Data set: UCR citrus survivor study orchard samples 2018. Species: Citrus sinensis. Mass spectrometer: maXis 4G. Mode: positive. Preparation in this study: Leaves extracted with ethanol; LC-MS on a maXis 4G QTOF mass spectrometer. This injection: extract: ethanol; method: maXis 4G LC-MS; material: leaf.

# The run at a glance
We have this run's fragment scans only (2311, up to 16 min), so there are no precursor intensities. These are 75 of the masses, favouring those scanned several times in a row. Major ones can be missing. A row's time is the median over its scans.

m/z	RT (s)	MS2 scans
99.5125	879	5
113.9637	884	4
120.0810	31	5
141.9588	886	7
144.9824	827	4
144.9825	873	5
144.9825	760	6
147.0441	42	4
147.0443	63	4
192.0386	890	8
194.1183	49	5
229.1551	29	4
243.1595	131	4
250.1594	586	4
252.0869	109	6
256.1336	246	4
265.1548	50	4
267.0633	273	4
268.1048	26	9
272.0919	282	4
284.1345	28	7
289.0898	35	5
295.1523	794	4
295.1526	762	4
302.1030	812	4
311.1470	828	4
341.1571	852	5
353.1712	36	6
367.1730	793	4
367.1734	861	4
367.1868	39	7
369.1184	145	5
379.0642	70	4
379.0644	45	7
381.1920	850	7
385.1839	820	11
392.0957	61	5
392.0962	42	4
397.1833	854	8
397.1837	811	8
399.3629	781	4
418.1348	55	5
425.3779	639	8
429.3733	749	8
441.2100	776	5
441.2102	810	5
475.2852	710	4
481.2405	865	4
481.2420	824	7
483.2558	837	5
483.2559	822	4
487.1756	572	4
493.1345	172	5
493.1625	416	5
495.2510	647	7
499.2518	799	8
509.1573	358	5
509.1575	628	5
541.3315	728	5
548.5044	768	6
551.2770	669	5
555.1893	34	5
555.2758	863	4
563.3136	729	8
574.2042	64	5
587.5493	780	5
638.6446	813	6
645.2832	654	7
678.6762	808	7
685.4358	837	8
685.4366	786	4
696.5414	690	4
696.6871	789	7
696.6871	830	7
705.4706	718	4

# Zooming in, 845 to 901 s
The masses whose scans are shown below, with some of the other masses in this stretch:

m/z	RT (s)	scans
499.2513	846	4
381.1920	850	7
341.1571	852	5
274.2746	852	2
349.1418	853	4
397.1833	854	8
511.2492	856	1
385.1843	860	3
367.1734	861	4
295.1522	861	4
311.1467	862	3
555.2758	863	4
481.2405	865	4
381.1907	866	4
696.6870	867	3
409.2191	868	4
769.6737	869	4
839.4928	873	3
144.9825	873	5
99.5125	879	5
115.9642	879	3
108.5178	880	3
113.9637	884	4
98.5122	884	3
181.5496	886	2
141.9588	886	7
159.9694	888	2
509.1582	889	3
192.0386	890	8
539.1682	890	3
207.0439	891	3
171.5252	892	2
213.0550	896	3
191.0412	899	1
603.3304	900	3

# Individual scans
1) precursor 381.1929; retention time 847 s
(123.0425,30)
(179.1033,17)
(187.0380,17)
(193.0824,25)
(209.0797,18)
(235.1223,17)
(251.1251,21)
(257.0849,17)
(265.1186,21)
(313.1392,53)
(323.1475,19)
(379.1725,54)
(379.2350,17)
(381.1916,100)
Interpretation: Best ion formula, uncertain: C20H29O7+. A better scan would help confirm this. Much of the strong signal is not assigned to this ion.

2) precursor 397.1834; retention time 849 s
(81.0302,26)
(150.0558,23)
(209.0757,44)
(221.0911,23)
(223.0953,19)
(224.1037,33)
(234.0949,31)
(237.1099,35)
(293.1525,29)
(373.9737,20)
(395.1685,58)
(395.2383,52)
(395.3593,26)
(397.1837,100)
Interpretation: Best ion formula, uncertain: C18H30NaO8+. A better scan would help confirm this.

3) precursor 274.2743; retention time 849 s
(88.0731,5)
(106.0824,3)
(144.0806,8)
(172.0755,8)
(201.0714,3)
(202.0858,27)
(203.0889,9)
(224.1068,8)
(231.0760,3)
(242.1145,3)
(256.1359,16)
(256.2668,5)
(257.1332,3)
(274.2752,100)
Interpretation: Best ion formula, uncertain: C16H36NO2+.

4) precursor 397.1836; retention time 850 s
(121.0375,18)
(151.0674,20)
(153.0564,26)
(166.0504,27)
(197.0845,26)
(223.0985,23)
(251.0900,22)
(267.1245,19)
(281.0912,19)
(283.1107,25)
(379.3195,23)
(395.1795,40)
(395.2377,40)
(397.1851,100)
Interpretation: Best ion formula, uncertain: C18H30NaO8+. A better scan would help confirm this. Much of the strong signal is not assigned to this ion.

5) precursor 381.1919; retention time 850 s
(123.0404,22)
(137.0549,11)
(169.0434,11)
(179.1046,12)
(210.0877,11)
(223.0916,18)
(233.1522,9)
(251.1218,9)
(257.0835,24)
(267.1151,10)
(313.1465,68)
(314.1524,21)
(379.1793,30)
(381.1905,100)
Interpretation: Best ion formula, uncertain: C20H29O7+. A better scan would help confirm this.

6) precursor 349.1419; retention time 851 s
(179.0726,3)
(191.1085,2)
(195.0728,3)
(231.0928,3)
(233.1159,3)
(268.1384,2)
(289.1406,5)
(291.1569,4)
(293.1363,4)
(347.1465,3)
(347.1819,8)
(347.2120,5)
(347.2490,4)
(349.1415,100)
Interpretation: Best ion formula, uncertain: C20H22NaO4+. This ion alone may not settle the call.

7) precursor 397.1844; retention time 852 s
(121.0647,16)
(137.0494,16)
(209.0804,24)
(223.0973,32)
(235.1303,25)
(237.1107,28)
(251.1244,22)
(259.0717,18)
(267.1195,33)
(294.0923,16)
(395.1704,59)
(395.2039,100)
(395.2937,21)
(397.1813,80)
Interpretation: Best ion formula, uncertain: C18H30NaO8+. A better scan would help confirm this.

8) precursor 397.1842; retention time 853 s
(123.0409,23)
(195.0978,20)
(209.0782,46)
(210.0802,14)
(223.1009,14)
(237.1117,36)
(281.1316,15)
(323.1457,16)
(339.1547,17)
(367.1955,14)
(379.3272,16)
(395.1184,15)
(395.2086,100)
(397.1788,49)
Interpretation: Best ion formula, uncertain: C18H30NaO8+. A better scan would help confirm this.

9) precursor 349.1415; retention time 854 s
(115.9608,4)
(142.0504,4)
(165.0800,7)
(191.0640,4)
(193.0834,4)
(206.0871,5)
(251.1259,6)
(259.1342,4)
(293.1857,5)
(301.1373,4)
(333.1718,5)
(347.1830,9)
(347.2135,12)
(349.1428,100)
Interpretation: Composition C20H22NaO4+; not identified further. This ion alone may not settle the call.

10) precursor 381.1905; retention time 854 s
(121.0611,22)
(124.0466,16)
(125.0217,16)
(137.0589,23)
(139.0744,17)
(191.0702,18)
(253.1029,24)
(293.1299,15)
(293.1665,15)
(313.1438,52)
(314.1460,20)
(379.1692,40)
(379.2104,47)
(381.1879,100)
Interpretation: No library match. No confident formula.

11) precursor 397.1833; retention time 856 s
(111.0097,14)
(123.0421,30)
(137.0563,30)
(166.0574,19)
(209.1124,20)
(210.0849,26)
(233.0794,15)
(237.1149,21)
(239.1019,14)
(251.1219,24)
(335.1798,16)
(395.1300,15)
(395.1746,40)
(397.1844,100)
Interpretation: Best ion formula, uncertain: C18H30NaO8+. A better scan would help confirm this.

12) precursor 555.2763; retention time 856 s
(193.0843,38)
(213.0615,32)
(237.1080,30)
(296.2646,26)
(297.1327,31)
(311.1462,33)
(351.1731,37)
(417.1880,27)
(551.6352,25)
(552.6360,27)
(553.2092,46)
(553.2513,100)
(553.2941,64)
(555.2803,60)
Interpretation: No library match. No confident formula.

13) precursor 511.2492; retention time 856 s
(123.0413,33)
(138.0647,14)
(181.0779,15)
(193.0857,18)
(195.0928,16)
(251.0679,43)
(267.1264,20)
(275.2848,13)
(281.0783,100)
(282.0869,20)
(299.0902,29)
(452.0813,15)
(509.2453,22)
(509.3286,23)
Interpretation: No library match. No confident formula.

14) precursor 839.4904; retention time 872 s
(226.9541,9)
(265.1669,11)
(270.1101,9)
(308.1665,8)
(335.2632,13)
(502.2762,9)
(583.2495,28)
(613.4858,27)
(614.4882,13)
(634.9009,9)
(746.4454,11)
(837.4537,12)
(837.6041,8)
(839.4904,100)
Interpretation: Best ion formula, uncertain: C46H72NaO12+. A better scan would help confirm this.

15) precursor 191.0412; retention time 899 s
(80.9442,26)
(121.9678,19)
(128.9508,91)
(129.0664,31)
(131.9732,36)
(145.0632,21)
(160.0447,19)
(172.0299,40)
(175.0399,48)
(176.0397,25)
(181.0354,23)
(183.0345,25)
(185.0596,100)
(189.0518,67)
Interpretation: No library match. No confident formula.

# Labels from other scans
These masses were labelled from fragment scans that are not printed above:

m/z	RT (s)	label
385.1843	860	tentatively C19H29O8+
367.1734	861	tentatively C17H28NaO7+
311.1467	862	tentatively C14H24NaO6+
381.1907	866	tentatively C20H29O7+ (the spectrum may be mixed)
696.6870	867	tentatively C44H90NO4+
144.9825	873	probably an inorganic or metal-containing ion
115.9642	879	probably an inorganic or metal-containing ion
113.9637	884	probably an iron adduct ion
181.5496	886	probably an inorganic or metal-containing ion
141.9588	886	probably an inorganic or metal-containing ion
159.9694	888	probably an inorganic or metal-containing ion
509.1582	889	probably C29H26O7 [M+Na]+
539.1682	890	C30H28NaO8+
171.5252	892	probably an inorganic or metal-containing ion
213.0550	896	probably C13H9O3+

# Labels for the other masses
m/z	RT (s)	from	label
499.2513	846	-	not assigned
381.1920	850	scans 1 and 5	tentatively C20H29O7+ (the spectrum may be mixed)
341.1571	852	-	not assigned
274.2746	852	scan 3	tentatively C16H36NO2+
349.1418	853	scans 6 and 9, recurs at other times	tentatively C20H22NaO4+ (perhaps background, or a peak's tail)
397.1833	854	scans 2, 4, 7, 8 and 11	tentatively C18H30NaO8+
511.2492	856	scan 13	not assigned
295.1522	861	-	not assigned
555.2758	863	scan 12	not assigned
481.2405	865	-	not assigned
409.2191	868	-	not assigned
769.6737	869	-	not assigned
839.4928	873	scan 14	tentatively C46H72NaO12+
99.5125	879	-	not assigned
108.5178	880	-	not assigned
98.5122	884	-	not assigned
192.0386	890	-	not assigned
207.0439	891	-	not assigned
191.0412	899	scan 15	not assigned
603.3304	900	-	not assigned